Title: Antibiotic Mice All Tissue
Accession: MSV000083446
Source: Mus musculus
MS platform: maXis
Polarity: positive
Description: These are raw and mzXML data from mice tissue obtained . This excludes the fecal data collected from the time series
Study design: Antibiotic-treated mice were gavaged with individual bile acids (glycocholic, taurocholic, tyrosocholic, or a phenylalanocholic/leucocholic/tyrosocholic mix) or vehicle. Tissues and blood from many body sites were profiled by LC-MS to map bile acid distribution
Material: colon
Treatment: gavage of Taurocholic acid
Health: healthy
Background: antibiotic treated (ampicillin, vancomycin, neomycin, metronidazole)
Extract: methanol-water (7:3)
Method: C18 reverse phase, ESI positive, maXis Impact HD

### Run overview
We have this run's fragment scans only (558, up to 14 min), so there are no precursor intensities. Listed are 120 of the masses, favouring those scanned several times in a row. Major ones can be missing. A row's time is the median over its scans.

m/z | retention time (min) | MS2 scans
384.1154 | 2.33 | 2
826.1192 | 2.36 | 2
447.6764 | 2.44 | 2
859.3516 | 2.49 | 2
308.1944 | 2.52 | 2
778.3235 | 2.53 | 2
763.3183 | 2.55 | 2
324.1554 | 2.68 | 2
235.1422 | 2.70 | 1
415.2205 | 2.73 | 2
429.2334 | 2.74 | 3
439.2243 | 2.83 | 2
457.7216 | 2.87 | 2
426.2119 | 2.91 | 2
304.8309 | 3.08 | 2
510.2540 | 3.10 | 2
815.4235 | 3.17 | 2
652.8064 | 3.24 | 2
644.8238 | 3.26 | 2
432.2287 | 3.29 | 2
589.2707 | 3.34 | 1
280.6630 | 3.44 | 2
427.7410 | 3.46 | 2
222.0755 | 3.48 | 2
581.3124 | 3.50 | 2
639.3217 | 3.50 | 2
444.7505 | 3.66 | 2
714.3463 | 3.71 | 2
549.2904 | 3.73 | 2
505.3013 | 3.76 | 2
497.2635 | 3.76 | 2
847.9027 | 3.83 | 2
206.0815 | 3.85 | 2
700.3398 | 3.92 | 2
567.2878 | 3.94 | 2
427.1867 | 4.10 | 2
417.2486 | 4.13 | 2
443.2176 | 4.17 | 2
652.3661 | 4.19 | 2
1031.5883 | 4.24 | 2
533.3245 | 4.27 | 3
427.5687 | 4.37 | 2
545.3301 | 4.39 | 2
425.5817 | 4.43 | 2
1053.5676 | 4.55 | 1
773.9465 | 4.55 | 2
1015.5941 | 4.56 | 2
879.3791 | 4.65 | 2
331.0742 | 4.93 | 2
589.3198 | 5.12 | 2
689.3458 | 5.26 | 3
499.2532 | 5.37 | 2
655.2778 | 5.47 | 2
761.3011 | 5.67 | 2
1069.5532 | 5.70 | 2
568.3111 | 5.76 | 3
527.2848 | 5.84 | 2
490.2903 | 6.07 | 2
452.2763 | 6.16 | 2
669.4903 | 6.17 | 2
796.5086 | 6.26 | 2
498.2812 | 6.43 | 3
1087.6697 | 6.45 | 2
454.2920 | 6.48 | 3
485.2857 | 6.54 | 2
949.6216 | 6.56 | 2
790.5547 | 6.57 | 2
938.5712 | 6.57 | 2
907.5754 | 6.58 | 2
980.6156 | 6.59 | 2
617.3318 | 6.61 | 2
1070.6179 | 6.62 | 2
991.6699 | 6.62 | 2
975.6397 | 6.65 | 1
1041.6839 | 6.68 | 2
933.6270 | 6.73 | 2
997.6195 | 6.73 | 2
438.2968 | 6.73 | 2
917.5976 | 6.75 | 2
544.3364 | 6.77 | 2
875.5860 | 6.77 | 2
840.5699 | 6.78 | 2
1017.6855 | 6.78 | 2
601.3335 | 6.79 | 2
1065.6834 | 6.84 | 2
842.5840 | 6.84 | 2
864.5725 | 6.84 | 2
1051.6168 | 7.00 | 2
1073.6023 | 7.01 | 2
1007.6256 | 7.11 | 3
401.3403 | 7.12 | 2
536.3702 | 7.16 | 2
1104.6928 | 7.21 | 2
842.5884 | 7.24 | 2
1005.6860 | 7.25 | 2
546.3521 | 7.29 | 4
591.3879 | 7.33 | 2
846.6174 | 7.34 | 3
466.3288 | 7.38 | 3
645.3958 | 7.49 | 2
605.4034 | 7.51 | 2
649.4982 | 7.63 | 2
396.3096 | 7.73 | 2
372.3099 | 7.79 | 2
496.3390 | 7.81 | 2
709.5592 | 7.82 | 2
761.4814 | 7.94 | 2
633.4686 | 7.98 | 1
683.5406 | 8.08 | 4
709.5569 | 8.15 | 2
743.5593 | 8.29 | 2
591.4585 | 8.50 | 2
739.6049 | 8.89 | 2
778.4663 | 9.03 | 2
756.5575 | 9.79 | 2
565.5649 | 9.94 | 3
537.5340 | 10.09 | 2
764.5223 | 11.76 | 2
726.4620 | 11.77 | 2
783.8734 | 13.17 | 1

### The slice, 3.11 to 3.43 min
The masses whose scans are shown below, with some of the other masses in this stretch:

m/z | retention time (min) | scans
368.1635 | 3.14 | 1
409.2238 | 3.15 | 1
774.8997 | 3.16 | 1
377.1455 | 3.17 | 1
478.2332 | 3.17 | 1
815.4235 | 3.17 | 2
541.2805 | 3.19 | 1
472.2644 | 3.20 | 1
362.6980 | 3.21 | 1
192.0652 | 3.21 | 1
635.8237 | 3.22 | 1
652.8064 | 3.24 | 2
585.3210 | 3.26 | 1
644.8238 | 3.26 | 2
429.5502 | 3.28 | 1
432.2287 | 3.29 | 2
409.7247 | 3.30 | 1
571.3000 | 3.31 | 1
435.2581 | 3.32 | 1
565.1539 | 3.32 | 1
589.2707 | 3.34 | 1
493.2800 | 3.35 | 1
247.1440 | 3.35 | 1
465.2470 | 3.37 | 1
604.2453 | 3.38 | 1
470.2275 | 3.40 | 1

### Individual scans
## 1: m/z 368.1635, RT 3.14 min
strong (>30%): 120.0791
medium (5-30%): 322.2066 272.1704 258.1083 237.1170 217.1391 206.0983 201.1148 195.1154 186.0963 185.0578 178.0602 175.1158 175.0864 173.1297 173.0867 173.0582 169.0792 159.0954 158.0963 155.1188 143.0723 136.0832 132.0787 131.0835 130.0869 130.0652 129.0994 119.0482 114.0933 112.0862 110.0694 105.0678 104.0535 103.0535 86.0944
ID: Ion formula probably C17H26N3O4S+.

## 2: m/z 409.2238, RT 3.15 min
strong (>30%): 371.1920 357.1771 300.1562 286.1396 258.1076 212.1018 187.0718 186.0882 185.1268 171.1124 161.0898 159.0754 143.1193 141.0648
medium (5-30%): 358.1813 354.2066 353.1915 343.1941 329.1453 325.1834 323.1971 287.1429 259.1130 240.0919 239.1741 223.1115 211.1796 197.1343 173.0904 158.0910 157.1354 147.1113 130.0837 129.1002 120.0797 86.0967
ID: Fragments with one fitting formula: 171.1124 C8H15N2O2+, 159.0754 C6H11N2O3+, 141.0648 C6H9N2O2+, 120.0797 C8H10N+, 86.0967 C5H12N+.

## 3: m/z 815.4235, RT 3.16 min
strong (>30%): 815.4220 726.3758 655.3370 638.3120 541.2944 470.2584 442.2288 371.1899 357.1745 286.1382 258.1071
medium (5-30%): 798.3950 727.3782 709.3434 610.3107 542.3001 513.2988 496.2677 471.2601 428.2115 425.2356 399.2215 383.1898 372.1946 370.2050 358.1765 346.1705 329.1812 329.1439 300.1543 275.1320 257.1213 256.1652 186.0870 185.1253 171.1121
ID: Ion formula probably C34H59N10O13+. Estimated probability 0.69.
Assigned peaks: m/z 171.1121 C8H15N2O2+; m/z 186.0870 C7H12N3O3+; m/z 256.1652 C12H22N3O3+; m/z 258.1071 C10H16N3O5+; m/z 286.1382 C12H20N3O5+; m/z 300.1543 C13H22N3O5+; m/z 638.3120 C28H44N7O10+; m/z 709.3434 C26H49N10O13+; m/z 726.3758 C31H52N9O11+ (loss of C3H7NO2); m/z 798.3950 C34H56N9O13+ (loss of NH3); m/z 815.4220 C34H59N10O13+ precursor

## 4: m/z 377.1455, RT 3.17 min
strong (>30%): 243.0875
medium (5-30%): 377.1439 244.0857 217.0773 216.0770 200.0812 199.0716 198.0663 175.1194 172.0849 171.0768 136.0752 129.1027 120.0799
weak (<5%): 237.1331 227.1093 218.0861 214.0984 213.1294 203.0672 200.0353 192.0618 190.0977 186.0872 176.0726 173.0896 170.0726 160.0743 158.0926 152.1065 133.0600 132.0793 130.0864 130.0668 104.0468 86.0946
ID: Likely Riboflavin, Cc1cc2nc3c(=O)[nH]c(=O)nc-3n(CC(O)C(O)C(O)CO)c2cc1C (C17H20N4O6, [M+H]+). Estimated probability 0.88.
Assigned peaks: m/z 120.0799 C8H10N+; m/z 129.1027 C6H13N2O+; m/z 136.0752 C8H10NO+; m/z 171.0768 C7H11N2O3+; m/z 190.0977 C10H12N3O+; m/z 198.0663 C11H8N3O+; m/z 200.0812 C11H10N3O+; m/z 216.0770 C11H10N3O2+; m/z 243.0875 C12H11N4O2+ from *n1c2nc(=O)[nH]c(=O)c-2nc2cc(C)c(C)cc21; m/z 244.0857 C16H10N3+; m/z 377.1439 C17H21N4O6+ precursor
Ranked candidates for C17H20N4O6 [M+H]+: Riboflavin, Cc1cc2nc3c(=O)[nH]c(=O)nc-3n(CC(O)C(O)C(O)CO)c2cc1C 88%; something else 12%

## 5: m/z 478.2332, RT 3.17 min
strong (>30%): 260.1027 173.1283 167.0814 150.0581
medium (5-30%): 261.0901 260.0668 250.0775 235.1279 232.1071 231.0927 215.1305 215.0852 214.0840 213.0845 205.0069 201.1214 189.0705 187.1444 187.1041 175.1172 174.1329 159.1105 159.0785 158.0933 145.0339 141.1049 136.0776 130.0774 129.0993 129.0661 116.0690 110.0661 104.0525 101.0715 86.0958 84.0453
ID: Composition C19H36N5O7S+; not identified further. A better scan would help confirm this. Estimated probability 0.92.
Assigned peaks: m/z 86.0958 C5H12N+; m/z 101.0715 C4H9N2O+; m/z 104.0525 C4H10NS+; m/z 129.0661 C5H9N2O2+; m/z 150.0581 C5H12NO2S+; m/z 167.0814 C8H11N2O2+; m/z 173.1283 C8H17N2O2+; m/z 187.1444 C9H19N2O2+; m/z 231.0927 C4H15N4O7+; m/z 232.1071 C12H14N3O2+; m/z 235.1279 C9H19N2O5+; m/z 250.0775 C6H12N5O6+

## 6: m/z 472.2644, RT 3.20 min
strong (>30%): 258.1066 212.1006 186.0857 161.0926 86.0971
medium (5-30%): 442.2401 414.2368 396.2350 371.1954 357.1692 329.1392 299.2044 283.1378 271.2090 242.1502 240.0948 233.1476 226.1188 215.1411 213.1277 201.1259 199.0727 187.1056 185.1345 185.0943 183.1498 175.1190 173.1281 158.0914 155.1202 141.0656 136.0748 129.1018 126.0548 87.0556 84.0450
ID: Fragments with one fitting formula: 173.1281 C8H17N2O2+, 158.0914 C6H12N3O2+, 141.0656 C6H9N2O2+, 129.1018 C6H13N2O+, 126.0548 C6H8NO2+, 87.0556 C3H7N2O+.

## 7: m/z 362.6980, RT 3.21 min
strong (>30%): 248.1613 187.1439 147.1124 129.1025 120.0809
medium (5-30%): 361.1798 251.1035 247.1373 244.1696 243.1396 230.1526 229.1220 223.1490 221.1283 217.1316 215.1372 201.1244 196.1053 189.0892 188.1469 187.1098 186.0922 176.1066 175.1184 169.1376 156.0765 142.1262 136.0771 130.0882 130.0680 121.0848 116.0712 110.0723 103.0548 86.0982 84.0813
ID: Fragments with one fitting formula: 147.1124 C6H15N2O2+, 129.1025 C6H13N2O+, 120.0809 C8H10N+.

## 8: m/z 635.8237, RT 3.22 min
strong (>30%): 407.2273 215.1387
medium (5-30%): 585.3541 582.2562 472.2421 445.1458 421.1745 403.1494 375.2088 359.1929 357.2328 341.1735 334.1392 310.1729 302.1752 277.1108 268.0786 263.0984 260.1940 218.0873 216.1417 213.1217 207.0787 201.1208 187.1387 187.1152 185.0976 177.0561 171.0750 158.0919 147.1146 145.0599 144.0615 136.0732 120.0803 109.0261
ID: Fragments with one fitting formula: 158.0919 C6H12N3O2+, 145.0599 C5H9N2O3+, 120.0803 C8H10N+.

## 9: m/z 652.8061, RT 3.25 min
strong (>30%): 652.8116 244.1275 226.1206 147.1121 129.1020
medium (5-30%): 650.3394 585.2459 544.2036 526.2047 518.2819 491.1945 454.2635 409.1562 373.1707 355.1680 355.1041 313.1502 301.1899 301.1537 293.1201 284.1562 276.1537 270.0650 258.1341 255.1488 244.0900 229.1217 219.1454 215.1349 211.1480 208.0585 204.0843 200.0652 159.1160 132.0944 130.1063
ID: Fragments with one fitting formula: 159.1160 C12H15+, 147.1121 C6H15N2O2+, 129.1020 C6H13N2O+.

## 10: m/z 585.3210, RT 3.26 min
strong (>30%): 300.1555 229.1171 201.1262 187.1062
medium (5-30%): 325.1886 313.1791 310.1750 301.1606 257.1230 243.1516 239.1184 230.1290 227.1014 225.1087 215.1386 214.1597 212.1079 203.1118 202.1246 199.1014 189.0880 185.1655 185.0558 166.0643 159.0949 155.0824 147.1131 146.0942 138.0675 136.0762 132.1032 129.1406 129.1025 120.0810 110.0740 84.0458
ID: Fragments with one fitting formula: 129.1025 C6H13N2O+, 120.0810 C8H10N+.

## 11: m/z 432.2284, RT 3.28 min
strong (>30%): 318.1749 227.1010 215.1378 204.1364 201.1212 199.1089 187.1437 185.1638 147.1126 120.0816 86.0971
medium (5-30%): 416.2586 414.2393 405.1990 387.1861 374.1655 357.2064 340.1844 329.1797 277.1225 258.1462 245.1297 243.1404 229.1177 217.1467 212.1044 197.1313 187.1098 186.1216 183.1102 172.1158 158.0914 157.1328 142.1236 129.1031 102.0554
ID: Fragments with one fitting formula: 158.0914 C6H12N3O2+, 147.1126 C6H15N2O2+.

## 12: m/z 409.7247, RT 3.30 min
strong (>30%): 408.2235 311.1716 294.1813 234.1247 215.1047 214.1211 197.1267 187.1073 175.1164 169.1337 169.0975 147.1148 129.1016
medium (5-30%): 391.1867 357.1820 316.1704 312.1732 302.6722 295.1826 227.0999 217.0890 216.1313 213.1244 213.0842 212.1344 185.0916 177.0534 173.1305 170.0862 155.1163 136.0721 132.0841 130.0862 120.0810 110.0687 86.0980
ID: Fragments with one fitting formula: 169.1337 C9H17N2O+, 130.0862 C6H12NO2+, 120.0810 C8H10N+.

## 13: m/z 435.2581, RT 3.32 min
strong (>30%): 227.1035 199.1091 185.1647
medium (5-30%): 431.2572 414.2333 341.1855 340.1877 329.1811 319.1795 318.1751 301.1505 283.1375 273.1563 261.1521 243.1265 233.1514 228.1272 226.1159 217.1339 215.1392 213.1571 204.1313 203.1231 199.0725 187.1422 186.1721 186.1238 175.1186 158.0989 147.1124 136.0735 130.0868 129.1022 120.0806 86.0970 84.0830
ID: Fragments with one fitting formula: 147.1124 C6H15N2O2+, 129.1022 C6H13N2O+, 120.0806 C8H10N+.

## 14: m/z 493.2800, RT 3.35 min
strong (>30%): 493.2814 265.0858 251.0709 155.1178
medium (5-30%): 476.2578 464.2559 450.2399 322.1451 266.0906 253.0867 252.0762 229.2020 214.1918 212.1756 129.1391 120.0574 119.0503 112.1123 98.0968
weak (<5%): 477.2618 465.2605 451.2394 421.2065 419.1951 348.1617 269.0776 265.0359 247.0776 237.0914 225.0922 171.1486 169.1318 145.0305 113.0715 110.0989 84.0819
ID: [M+H]+ of C28H36N4O4; a weak lead is O=C1C2c3cc(ccc3OC2c2ccc(O)cc2)C2CC(O)=NCCCN1CCCCNCCCN2 or something close to it. Estimated probability 0.51.
Assigned peaks: m/z 98.0968 C6H12N+; m/z 112.1123 C7H14N+; m/z 129.1391 C7H17N2+; m/z 155.1178 C8H15N2O+; m/z 212.1756 C11H22N3O+; m/z 229.2020 C11H25N4O+; m/z 265.0858 C17H13O3+; m/z 493.2814 C28H37N4O4+ precursor
Ranked candidates for C28H36N4O4 [M+H]+: O=C1C2c3cc(ccc3OC2c2ccc(O)cc2)C2CC(O)=NCCCN1CCCCNCCCN2 35%; O=C1CC2NCCCNCCCCN(CCCN1)C(=O)C=Cc1ccc(O)c(c1)Oc1ccc2cc1 12%; O=C1CC2NCCCNCCCCN(CCCN1)C(=O)C1c3c(cccc32)OC1c1ccc(O)cc1 11%; O=C1CC2NCCCCNCCCN(CCCN1)C(=O)C1c3cc2ccc3OC1c1ccc(O)cc1 6%; something else 36%

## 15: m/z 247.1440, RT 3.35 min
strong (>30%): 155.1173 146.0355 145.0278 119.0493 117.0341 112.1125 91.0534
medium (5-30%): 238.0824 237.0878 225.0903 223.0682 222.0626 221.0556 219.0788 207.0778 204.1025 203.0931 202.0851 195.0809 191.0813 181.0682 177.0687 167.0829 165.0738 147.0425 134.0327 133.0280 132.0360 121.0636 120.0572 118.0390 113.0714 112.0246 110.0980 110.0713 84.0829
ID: Formula candidates: C14H19N2O2+, score 0.80. Assuming C14H19N2O2+: assigned product ions: 202.0851 C12H12NO2+, 191.0813 C10H11N2O2+, 155.1173 C8H15N2O+, 145.0278 C9H5O2+, 133.0280 C8H5O2+, 121.0636 C8H9O+, 119.0493 C8H7O+, 113.0714 C5H9N2O+, 112.1125 C7H14N+, 91.0534 C7H7+.

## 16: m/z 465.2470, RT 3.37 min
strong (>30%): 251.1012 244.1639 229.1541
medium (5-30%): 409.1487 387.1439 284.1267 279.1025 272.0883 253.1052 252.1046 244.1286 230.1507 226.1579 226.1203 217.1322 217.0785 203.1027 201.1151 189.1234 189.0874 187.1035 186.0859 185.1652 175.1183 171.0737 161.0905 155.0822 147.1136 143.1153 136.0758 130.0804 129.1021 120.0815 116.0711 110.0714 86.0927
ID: Fragments with one fitting formula: 136.0758 C8H10NO+, 129.1021 C6H13N2O+.

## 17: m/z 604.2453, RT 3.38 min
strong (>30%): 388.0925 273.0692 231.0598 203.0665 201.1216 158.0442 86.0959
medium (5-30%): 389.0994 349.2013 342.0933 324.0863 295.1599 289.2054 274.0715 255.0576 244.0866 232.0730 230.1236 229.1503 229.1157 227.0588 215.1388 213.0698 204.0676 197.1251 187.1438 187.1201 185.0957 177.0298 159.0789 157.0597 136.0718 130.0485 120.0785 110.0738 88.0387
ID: Fragments with one fitting formula: 157.0597 C6H9N2O3+, 88.0387 C3H6NO2+, 86.0959 C5H12N+. Formula candidates: C24H38N5O13+, score 0.11.

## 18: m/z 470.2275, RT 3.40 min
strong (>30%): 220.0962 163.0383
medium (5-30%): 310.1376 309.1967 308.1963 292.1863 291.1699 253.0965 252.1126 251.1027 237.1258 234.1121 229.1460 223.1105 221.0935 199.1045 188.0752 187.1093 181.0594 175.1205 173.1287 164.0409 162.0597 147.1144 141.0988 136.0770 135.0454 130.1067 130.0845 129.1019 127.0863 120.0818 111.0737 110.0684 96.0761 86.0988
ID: Likely Di-caffeoyl-spermidine, O=C(C=Cc1ccc(O)c(O)c1)NCCCCNCCCNC(=O)C=Cc1ccc(O)c(O)c1 (C25H31N3O6, [M+H]+). Estimated probability 0.78.
Assigned peaks: m/z 127.0863 C6H11N2O+; m/z 129.1019 C6H13N2O+; m/z 163.0383 C9H7O3+ caffeoyl acylium; m/z 173.1287 C8H17N2O2+; m/z 181.0594 C8H9N2O3+; m/z 220.0962 C12H14NO3+ from *CCCNC(=O)C=Cc1ccc(O)c(O)c1; m/z 221.0935 C14H11N3+•; m/z 223.1105 C16H15O+; m/z 229.1460 C15H19NO+•; m/z 234.1121 C13H16NO3+ from *CCCCNC(=O)C=Cc1ccc(O)c(O)c1; m/z 237.1258 C17H17O+; m/z 251.1027 C12H15N2O4+; m/z 252.1126 C15H14N3O+; m/z 253.0965 C15H13N2O2+; m/z 291.1699 C16H23N2O3+; m/z 308.1963 C16H26N3O3+; m/z 310.1376 C14H20N3O5+
Ranked candidates for C25H31N3O6 [M+H]+: Di-caffeoyl-spermidine, O=C(C=Cc1ccc(O)c(O)c1)NCCCCNCCCNC(=O)C=Cc1ccc(O)c(O)c1 78%; NCCCCN(CCCNC(=O)C=Cc1ccc(O)c(O)c1)C(=O)C=Cc1ccc(O)c(O)c1 7%; NCCCCNCCCN(C(=O)C=Cc1ccc(O)c(O)c1)C(=O)C=Cc1ccc(O)c(O)c1 6%; NCCCN(CCCCNC(=O)C=Cc1ccc(O)c(O)c1)C(=O)C=Cc1ccc(O)c(O)c1 5%; something else 4%

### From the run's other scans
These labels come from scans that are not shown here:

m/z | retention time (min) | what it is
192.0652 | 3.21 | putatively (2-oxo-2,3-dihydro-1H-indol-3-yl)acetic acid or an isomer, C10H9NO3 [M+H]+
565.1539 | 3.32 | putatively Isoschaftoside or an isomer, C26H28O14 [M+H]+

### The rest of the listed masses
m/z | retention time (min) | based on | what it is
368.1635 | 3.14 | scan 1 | tentatively C17H26N3O4S+
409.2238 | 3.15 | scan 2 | unlabelled
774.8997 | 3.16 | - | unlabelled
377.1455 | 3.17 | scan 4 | likely Riboflavin, C17H20N4O6 [M+H]+
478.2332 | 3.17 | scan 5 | probably C19H36N5O7S+
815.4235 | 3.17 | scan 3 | tentatively C34H59N10O13+
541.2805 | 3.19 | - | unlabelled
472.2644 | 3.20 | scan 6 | unlabelled
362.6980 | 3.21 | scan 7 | unlabelled
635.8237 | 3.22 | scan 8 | unlabelled
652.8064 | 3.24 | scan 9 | unlabelled
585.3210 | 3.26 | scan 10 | unlabelled
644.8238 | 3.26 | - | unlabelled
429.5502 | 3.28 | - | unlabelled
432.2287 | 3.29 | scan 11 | unlabelled
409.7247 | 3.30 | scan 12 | unlabelled
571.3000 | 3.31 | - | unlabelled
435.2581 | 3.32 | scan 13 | unlabelled
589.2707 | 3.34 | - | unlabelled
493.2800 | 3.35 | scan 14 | tentatively O=C1C2c3cc(ccc3OC2c2ccc(O)cc2)C2CC(O)=NCCCN1CCCCNCCCN2 or an isomer, C28H36N4O4 [M+H]+
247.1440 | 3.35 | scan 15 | unlabelled
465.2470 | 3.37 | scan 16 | unlabelled
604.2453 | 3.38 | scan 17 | unlabelled
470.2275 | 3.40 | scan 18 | likely Di-caffeoyl-spermidine, C25H31N3O6 [M+H]+